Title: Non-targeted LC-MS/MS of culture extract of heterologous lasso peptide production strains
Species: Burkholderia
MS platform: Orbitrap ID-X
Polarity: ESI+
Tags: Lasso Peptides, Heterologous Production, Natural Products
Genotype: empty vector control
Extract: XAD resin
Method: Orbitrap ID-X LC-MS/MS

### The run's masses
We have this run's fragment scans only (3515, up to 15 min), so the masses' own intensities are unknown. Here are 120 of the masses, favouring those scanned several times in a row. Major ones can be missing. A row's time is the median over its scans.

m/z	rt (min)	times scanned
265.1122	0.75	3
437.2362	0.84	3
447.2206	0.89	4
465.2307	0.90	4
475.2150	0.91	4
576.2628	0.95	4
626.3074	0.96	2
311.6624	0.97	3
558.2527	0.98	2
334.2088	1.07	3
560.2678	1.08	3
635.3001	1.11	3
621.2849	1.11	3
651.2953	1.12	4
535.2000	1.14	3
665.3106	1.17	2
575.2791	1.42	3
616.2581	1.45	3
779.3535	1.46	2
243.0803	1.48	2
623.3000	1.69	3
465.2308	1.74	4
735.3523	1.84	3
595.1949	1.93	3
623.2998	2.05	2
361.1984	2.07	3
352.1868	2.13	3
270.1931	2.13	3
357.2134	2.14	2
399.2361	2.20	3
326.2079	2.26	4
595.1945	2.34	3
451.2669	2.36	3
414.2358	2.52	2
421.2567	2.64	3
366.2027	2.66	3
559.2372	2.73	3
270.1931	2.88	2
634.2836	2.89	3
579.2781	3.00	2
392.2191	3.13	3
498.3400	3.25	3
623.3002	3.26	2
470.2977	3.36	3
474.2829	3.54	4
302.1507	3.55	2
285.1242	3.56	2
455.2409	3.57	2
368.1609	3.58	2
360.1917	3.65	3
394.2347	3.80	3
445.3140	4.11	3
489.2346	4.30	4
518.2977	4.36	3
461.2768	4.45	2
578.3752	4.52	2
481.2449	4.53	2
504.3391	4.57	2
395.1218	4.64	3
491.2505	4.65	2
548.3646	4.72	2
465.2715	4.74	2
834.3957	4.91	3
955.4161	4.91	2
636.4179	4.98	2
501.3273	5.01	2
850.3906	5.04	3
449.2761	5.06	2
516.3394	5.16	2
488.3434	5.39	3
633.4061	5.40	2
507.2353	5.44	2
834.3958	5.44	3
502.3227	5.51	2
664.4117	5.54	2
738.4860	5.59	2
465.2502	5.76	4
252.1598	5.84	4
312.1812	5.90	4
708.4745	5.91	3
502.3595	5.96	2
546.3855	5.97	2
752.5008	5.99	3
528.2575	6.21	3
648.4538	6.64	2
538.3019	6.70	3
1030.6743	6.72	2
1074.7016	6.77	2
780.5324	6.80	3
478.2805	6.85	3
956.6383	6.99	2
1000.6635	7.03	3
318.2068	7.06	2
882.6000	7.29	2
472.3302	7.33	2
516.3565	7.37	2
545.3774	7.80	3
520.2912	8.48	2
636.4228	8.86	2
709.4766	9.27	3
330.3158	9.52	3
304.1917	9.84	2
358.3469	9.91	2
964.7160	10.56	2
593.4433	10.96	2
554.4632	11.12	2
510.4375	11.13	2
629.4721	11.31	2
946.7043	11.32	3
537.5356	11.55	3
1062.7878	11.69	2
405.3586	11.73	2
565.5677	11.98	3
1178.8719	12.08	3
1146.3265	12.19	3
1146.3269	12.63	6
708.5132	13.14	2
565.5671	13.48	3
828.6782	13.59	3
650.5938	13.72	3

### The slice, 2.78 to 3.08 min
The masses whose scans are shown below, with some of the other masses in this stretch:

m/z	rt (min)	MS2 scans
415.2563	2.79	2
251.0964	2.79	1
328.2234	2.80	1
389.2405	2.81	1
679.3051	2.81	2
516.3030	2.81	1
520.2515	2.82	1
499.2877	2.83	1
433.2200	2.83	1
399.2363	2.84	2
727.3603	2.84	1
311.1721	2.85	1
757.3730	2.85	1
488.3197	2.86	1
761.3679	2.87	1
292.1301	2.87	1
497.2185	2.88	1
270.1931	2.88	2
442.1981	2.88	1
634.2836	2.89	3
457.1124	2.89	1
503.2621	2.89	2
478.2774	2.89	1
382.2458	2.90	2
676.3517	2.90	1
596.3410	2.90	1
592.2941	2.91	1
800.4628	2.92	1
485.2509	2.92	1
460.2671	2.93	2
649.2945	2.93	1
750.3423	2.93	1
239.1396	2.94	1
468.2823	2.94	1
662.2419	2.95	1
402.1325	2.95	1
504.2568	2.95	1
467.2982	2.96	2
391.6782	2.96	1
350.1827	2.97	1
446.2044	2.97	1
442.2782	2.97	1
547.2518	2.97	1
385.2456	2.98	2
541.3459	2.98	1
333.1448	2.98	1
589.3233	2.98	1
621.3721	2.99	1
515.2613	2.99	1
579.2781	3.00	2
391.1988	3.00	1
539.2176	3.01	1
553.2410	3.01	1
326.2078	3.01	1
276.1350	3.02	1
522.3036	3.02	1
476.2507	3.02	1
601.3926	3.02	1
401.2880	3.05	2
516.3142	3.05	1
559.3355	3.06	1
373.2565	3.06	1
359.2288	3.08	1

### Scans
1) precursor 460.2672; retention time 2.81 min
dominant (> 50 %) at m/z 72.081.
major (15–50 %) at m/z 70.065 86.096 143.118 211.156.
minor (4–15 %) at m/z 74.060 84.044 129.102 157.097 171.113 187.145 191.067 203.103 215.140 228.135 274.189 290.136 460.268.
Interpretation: Fragments with one fitting formula: 171.113 C8H15N2O2+, 157.097 C7H13N2O2+, 143.118 C7H15N2O+, 129.102 C6H13N2O+, 86.096 C5H12N+, 84.044 C4H6NO+, 74.060 C3H8NO+, 72.081 C4H10N+, 70.065 C4H8N+. Often a marker: 86.096 (leucine or isoleucine immonium), 70.065 (proline immonium); isomers are possible.

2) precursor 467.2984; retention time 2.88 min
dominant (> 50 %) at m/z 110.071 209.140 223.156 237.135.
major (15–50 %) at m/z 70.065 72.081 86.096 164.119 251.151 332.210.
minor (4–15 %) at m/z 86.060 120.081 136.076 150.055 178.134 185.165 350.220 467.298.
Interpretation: Likely formula C22H38N6O5 ([M+H]+, ion C22H39N6O5+).
Fragment ions:
- 70.065 C4H8N+
- 72.081 C4H10N+
- 86.060 C4H8NO+
- 86.096 C5H12N+
- 110.071 C5H8N3+
- 120.081 C8H10N+
- 136.076 C8H10NO+
- 150.055 C8H8NO2+
- 164.119 C9H14N3+
- 178.134 C10H16N3+
- 185.165 C10H21N2O+
- 209.140 C10H17N4O+
- 223.156 C11H19N4O+
- 237.135 C11H17N4O2+
- 251.151 C12H19N4O2+
- 332.210 C19H28N2O3+•
- 467.298 C22H39N6O5+ (precursor)

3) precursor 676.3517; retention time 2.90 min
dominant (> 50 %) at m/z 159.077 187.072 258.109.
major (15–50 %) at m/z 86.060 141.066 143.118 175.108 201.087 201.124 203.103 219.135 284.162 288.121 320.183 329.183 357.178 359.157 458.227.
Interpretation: Fragments with one fitting formula: 159.077 C6H11N2O3+, 143.118 C7H15N2O+, 141.066 C6H9N2O2+, 86.060 C4H8NO+.

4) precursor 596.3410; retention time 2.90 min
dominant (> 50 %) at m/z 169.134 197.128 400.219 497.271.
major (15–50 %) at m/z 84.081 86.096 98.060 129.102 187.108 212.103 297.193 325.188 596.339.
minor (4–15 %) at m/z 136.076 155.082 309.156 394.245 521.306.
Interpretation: Likely formula C27H45N7O8 ([M+H]+, ion C27H46N7O8+). Class: Polypeptides.
Fragment ions:
- 84.081 C5H10N+
- 86.096 C5H12N+
- 98.060 C5H8NO+
- 129.102 C6H13N2O+
- 136.076 C8H10NO+
- 155.082 C7H11N2O2+
- 169.134 C9H17N2O+
- 187.108 C8H15N2O3+
- 197.128 C10H17N2O2+
- 212.103 C9H14N3O3+
- 297.193 C14H25N4O3+
- 309.156 C14H21N4O4+
- 325.188 C15H25N4O4+
- 400.219 C17H30N5O6+
- 497.271 C22H37N6O7+ (C5H9NO lost)
- 596.339 C27H46N7O8+ (precursor)

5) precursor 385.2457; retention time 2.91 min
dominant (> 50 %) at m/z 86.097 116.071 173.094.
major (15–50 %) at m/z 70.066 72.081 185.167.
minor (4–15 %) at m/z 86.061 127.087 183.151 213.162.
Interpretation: Likely formula C18H32N4O5 ([M+H]+, ion C18H33N4O5+).
Fragment ions:
- 70.066 C4H8N+
- 72.081 C4H10N+
- 86.061 C4H8NO+
- 86.097 C5H12N+
- 116.071 C5H10NO2+
- 127.087 C6H11N2O+
Structure candidates for C18H32N4O5 [M+H]+, most likely first:
- CC(C)CC(NC(=O)C(N)C(C)C)C(=O)N1CCCC1C(=O)NCC(=O)O 0.11
- CCC(C)C(NC(=O)C(N)C(C)C)C(=O)N1CCCC1C(=O)NCC(=O)O (in silico) 0.04
- not listed 0.85

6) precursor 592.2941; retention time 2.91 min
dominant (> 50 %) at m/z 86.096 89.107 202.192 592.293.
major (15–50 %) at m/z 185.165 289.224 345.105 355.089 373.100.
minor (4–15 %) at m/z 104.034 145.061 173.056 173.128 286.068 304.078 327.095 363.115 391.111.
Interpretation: Fragments with one fitting formula: 173.128 C8H17N2O2+, 173.056 C6H9N2O4+, 145.061 C5H9N2O3+, 104.034 C3H6NO3+, 89.107 C4H13N2+, 86.096 C5H12N+. Often a marker: 86.096 (leucine or isoleucine immonium); isomers are possible.

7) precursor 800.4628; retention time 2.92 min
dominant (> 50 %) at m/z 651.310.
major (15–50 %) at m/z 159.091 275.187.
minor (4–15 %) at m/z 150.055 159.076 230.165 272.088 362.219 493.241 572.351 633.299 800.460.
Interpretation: Fragments with one fitting formula: 159.091 C10H11N2+, 159.076 C6H11N2O3+. Often a marker: 159.091 (tryptophan immonium); isomers are possible.

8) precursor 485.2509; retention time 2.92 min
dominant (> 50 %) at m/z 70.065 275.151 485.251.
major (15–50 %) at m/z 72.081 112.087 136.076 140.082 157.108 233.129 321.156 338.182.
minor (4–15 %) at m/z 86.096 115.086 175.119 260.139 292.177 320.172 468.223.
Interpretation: [M+H]+ of C24H32N6O5; a weak lead is Arg-Tyr-Phe, NC(N)=NCCCC(N)C(=O)NC(Cc1ccc(O)cc1)C(=O)NC(Cc1ccccc1)C(=O)O or something close to it.
Fragment ions:
- 70.065 C4H8N+
- 72.081 C4H10N+
- 86.096 C5H12N+
- 112.087 C5H10N3+
- 115.086 C5H11N2O+
- 136.076 C8H10NO+
- 140.082 C6H10N3O+
- 157.108 C6H13N4O+
- 175.119 C6H15N4O2+
- 233.129 C13H17N2O2+
- 260.139 C14H18N3O2+
- 275.151 C14H19N4O2+
- 292.177 C14H22N5O2+
- 320.172 C15H22N5O3+
- 321.156 C15H21N4O4+
- 338.182 C15H24N5O4+
- 468.223 C24H30N5O5+ (NH3 lost)
- 485.251 C24H33N6O5+ (precursor)

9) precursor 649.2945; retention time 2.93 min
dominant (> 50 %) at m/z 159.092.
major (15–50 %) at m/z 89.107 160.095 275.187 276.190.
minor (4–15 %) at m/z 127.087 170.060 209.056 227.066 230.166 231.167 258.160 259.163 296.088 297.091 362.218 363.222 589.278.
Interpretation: Fragments with one fitting formula: 159.092 C10H11N2+, 127.087 C6H11N2O+, 89.107 C4H13N2+. Often a marker: 159.092 (tryptophan immonium); isomers are possible.

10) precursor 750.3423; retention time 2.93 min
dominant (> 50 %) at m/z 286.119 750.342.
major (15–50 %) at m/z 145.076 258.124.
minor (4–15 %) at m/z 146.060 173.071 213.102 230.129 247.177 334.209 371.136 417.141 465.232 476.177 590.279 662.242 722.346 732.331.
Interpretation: Best ion formula, uncertain: C41H45FN7O6+.
Fragment ions:
- 145.076 C9H9N2+
- 146.060 C9H8NO+
- 173.071 C10H9N2O+
- 213.102 C13H13N2O+
- 230.129 C13H16N3O+
- 247.177 C10H23N4O3+
- 258.124 C14H16N3O2+
- 334.209 C13H28N5O5+
- 417.141 C28H18FN2O+
- 476.177 C30H23FN3O2+
- 662.242 C37H33FN5O6+ (C4H12N2 lost)
- 722.346 C40H45FN7O5+ (CO lost)
- 732.331 C41H43FN7O5+ (H2O lost)
- 750.342 C41H45FN7O6+ (precursor)

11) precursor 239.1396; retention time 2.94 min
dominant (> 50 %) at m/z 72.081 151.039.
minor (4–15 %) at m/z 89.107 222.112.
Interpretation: Likely formula C12H18N2O3 ([M+H]+, ion C12H19N2O3+).
Fragment ions:
- 72.081 C4H10N+
- 89.107 C4H13N2+
- 151.039 C8H7O3+ (C4H12N2 lost)
- 222.112 C12H16NO3+ (NH3 lost)
Structure candidates for C12H18N2O3 [M+H]+, most likely first:
- COc1cc(C(=O)NCCCCN)ccc1O (in silico) 0.21
- not listed 0.79

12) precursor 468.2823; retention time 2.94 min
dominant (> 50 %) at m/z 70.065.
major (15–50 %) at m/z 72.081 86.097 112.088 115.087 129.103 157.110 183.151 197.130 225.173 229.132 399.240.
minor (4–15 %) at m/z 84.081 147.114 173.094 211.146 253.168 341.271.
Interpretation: Fragments with one fitting formula: 86.097 C5H12N+, 84.081 C5H10N+, 72.081 C4H10N+, 70.065 C4H8N+. Often a marker: 86.097 (leucine or isoleucine immonium), 70.065 (proline immonium); isomers are possible.

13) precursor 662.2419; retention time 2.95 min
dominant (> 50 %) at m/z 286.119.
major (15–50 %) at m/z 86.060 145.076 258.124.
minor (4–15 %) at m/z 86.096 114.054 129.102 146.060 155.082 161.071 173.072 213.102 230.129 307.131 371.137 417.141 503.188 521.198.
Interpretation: Fragments with one fitting formula: 155.082 C7H11N2O2+, 145.076 C9H9N2+, 129.102 C6H13N2O+, 114.054 C5H8NO2+, 86.096 C5H12N+, 86.060 C4H8NO+. Tentative formulas, best first: C27H40N3O16+ 0.23.

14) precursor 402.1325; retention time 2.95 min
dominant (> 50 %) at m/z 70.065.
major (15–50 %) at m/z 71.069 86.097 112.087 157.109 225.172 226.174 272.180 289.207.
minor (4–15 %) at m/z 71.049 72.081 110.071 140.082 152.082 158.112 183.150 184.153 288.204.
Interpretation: Fragments with one fitting formula: 157.109 C6H13N4O+, 152.082 C7H10N3O+, 140.082 C6H10N3O+, 112.087 C5H10N3+, 110.071 C5H8N3+, 86.097 C5H12N+, 72.081 C4H10N+, 71.049 C4H7O+, 70.065 C4H8N+. Often a marker: 86.097 (leucine or isoleucine immonium), 70.065 (proline immonium); isomers are possible.

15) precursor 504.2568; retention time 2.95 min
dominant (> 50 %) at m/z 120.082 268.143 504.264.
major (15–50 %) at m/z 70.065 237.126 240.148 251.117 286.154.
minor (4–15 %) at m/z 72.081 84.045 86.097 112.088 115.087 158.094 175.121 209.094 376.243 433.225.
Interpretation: Fragments with one fitting formula: 86.097 C5H12N+, 84.045 C4H6NO+, 72.081 C4H10N+, 70.065 C4H8N+. Often a marker: 70.065 (proline immonium); isomers are possible.

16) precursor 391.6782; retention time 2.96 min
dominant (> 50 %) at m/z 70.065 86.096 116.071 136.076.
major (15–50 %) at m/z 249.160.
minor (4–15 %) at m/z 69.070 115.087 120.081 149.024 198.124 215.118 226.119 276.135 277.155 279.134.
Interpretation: Fragments with one fitting formula: 136.076 C8H10NO+, 116.071 C5H10NO2+, 115.087 C5H11N2O+, 86.096 C5H12N+, 70.065 C4H8N+. Often a marker: 136.076 (tyrosine immonium), 86.096 (leucine or isoleucine immonium), 70.065 (proline immonium); isomers are possible.

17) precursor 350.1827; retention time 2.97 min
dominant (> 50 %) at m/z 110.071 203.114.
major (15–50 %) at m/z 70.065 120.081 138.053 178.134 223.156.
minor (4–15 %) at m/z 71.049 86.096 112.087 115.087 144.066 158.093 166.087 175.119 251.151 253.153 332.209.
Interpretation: Likely formula C16H23N5O4 ([M+H]+, ion C16H24N5O4+). Class: Carboxylic acids and derivatives.
Fragment ions:
- 70.065 C4H8N+
- 71.049 C4H7O+
- 86.096 C5H12N+
- 110.071 C5H8N3+
- 112.087 C5H10N3+
- 115.087 C5H11N2O+
- 120.081 C8H10N+
- 144.066 C6H10NO3+
- 158.093 C6H12N3O2+
- 166.087 C9H12NO2+
- 175.119 C6H15N4O2+
- 178.134 C10H16N3+
- 203.114 C7H15N4O3+
- 223.156 C11H19N4O+
- 251.151 C12H19N4O2+ (C4H5NO2 lost)
- 253.153 C11H19N5O2+•
Structure candidates for C16H23N5O4 [M+H]+, most likely first:
- N=C(N)NCCCC(NC=O)C(=O)NC(Cc1ccccc1)C(=O)O (in silico) 0.21
- not listed 0.79

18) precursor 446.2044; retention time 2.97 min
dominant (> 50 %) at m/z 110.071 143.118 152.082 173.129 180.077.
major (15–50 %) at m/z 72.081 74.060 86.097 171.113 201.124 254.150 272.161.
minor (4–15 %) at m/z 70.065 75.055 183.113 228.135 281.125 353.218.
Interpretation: Likely formula C21H27N5O6 ([M+H]+, ion C21H28N5O6+). Class: Polypeptides.
Fragment ions:
- 70.065 C4H8N+
- 72.081 C4H10N+
- 74.060 C3H8NO+
- 75.055 C2H7N2O+
- 86.097 C5H12N+
- 110.071 C5H8N3+
- 143.118 C7H15N2O+
- 152.082 C7H10N3O+
- 171.113 C8H15N2O2+
- 173.129 C8H17N2O2+
- 180.077 C8H10N3O2+
- 183.113 C9H15N2O2+
- 201.124 C9H17N2O3+
- 228.135 C10H18N3O3+
- 254.150 C12H20N3O3+
- 272.161 C12H22N3O4+
- 281.125 C12H17N4O4+
Structure candidates for C21H27N5O6 [M+H]+, most likely first:
- CC(=O)NC(Cc1cnc[nH]1)C(=O)NC(C(=O)NC(Cc1ccccc1)C(=O)O)C(C)O (in silico) 0.21
- not listed 0.79

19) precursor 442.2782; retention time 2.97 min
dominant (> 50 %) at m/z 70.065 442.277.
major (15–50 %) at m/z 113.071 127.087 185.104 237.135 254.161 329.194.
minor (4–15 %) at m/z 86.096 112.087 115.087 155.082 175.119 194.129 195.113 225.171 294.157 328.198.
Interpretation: Best ion formula, uncertain: C19H36N7O5+.
Fragment ions:
- 70.065 C4H8N+
- 86.096 C5H12N+
- 112.087 C5H10N3+
- 113.071 C5H9N2O+
- 115.087 C5H11N2O+
- 127.087 C6H11N2O+
- 155.082 C7H11N2O2+
- 175.119 C6H15N4O2+
- 185.104 C7H13N4O2+
- 194.129 C10H16N3O+
- 195.113 C10H15N2O2+
- 225.171 C11H21N4O+
- 237.135 C11H17N4O2+
- 254.161 C11H20N5O2+
- 294.157 C13H20N5O3+
- 328.198 C14H26N5O4+
- 329.194 C13H25N6O4+
- 442.277 C19H36N7O5+ (precursor)

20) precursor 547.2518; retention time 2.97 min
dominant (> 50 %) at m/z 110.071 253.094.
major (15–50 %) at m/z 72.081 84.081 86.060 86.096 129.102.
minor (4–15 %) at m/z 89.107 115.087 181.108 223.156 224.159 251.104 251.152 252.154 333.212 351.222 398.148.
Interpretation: Best ion formula, uncertain: C25H35N6O8+. Class: Polypeptides.
Fragment ions:
- 72.081 C4H10N+
- 84.081 C5H10N+
- 86.060 C4H8NO+
- 86.096 C5H12N+
- 89.107 C4H13N2+
- 110.071 C5H8N3+
- 115.087 C5H11N2O+
- 129.102 C6H13N2O+
- 181.108 C8H13N4O+
- 223.156 C11H19N4O+
- 251.152 C14H21NO3+•
- 253.094 C10H13N4O4+

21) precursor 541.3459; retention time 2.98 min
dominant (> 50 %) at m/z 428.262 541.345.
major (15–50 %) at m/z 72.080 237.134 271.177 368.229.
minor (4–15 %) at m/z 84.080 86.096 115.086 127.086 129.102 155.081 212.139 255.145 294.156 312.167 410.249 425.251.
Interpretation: Fragments with one fitting formula: 84.080 C5H10N+, 72.080 C4H10N+.

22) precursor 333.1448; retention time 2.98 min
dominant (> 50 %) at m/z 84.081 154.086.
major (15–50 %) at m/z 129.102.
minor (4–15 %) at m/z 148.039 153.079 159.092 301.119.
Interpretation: Likely formula C17H20N2O5 ([M+H]+, ion C17H21N2O5+).
Fragment ions:
- 84.081 C5H10N+
- 129.102 C6H13N2O+
- 148.039 C8H6NO2+
- 154.086 C8H12NO2+
- 159.092 C10H11N2+
- 301.119 C16H17N2O4+ (CH4O lost)

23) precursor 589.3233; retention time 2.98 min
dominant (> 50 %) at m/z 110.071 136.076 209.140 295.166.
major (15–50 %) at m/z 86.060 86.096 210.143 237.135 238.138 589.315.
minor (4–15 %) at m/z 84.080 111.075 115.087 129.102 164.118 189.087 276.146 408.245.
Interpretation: Best ion formula, uncertain: C30H45N4O8+. Another ion of the same compound would help confirm this.
Fragment ions:
- 84.080 C5H10N+
- 86.060 C4H8NO+
- 86.096 C5H12N+
- 110.071 C5H8N3+
- 115.087 C5H11N2O+
- 129.102 C6H13N2O+
- 136.076 C8H10NO+
- 164.118 C9H14N3+
- 189.087 C7H13N2O4+
- 209.140 C10H17N4O+
- 237.135 C11H17N4O2+
- 295.166 C15H23N2O4+
- 408.245 C28H30N3+

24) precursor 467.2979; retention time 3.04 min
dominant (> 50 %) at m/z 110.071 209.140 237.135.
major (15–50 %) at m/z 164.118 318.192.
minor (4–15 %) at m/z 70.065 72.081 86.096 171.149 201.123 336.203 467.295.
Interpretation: Likely formula C22H38N6O5 ([M+H]+, ion C22H39N6O5+). Class: Polypeptides.
Fragment ions:
- 70.065 C4H8N+
- 72.081 C4H10N+
- 86.096 C5H12N+
- 110.071 C5H8N3+
- 164.118 C9H14N3+
- 171.149 C9H19N2O+
- 201.123 C9H17N2O3+
- 209.140 C10H17N4O+
- 237.135 C11H17N4O2+
- 318.192 C16H24N5O2+
- 336.203 C16H26N5O3+
- 467.295 C22H39N6O5+ (precursor)

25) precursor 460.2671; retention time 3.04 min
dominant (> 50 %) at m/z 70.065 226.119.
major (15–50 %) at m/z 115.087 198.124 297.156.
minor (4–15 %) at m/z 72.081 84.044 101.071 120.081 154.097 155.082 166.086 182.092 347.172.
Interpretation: Fragments with one fitting formula: 155.082 C7H11N2O2+, 120.081 C8H10N+, 115.087 C5H11N2O+, 84.044 C4H6NO+, 70.065 C4H8N+. Often a marker: 70.065 (proline immonium); isomers are possible. Tentative formulas, best first: C22H42N3O3S2+ 0.10.

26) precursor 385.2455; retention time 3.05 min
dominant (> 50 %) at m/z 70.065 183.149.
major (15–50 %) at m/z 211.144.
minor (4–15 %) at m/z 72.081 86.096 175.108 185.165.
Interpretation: Likely formula C18H32N4O5 ([M+H]+, ion C18H33N4O5+). Class: Polypeptides.
Fragment ions:
- 70.065 C4H8N+
- 72.081 C4H10N+
- 86.096 C5H12N+
- 175.108 C7H15N2O3+
- 183.149 C10H19N2O+
- 185.165 C10H21N2O+
- 211.144 C11H19N2O2+
Structure candidates for C18H32N4O5 [M+H]+, most likely first:
- CCC(C)C(NC(=O)C1CCCN1)C(=O)NC(C(=O)NCC(=O)O)C(C)C (in silico) 0.14
- CC(C)CC(NC(=O)C1CCCN1)C(=O)NC(C(=O)NCC(=O)O)C(C)C (in silico) 0.07
- not listed 0.79

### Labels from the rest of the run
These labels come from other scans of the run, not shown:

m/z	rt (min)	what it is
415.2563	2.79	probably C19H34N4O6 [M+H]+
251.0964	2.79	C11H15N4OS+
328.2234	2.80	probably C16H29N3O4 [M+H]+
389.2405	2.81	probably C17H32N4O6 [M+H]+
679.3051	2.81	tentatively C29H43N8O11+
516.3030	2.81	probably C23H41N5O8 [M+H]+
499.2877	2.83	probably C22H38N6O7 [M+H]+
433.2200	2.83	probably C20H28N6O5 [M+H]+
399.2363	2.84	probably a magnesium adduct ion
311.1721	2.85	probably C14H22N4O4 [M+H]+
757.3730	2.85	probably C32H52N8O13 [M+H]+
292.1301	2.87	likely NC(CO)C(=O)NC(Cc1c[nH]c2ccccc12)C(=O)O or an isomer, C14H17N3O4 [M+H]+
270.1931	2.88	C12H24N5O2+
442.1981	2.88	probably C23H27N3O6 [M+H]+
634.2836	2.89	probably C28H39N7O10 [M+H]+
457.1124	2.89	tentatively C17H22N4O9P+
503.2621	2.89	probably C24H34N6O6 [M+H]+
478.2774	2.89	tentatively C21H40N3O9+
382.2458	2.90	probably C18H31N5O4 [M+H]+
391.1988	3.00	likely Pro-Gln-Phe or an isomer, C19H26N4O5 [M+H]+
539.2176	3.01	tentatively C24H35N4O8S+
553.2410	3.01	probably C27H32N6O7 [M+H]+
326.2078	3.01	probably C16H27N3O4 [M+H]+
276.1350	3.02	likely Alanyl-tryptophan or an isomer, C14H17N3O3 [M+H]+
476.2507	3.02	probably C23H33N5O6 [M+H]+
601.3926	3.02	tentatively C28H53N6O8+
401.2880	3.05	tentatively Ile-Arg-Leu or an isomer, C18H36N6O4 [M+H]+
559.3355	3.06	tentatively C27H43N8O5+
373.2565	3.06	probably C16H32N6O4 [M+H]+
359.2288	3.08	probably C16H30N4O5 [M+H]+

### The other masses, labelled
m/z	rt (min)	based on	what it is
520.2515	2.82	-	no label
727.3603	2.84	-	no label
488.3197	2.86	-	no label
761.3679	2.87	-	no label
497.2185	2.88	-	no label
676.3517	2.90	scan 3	no label
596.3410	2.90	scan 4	probably C27H45N7O8 [M+H]+
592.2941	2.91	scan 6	no label
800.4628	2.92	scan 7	no label
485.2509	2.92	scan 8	tentatively Arg-Tyr-Phe or an isomer, C24H32N6O5 [M+H]+
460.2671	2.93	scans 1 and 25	no label
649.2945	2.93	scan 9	no label
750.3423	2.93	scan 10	tentatively C41H45FN7O6+
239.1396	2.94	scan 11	probably C12H18N2O3 [M+H]+
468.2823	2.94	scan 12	no label
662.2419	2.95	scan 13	no label
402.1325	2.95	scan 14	no label
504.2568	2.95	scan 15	no label
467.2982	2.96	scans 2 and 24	probably C22H38N6O5 [M+H]+
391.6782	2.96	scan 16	no label
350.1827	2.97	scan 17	probably C16H23N5O4 [M+H]+
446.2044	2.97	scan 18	probably C21H27N5O6 [M+H]+
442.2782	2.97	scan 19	tentatively C19H36N7O5+
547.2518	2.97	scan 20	tentatively C25H35N6O8+
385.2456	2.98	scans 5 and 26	probably C18H32N4O5 [M+H]+
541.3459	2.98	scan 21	no label
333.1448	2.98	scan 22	probably C17H20N2O5 [M+H]+
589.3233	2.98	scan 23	tentatively C30H45N4O8+
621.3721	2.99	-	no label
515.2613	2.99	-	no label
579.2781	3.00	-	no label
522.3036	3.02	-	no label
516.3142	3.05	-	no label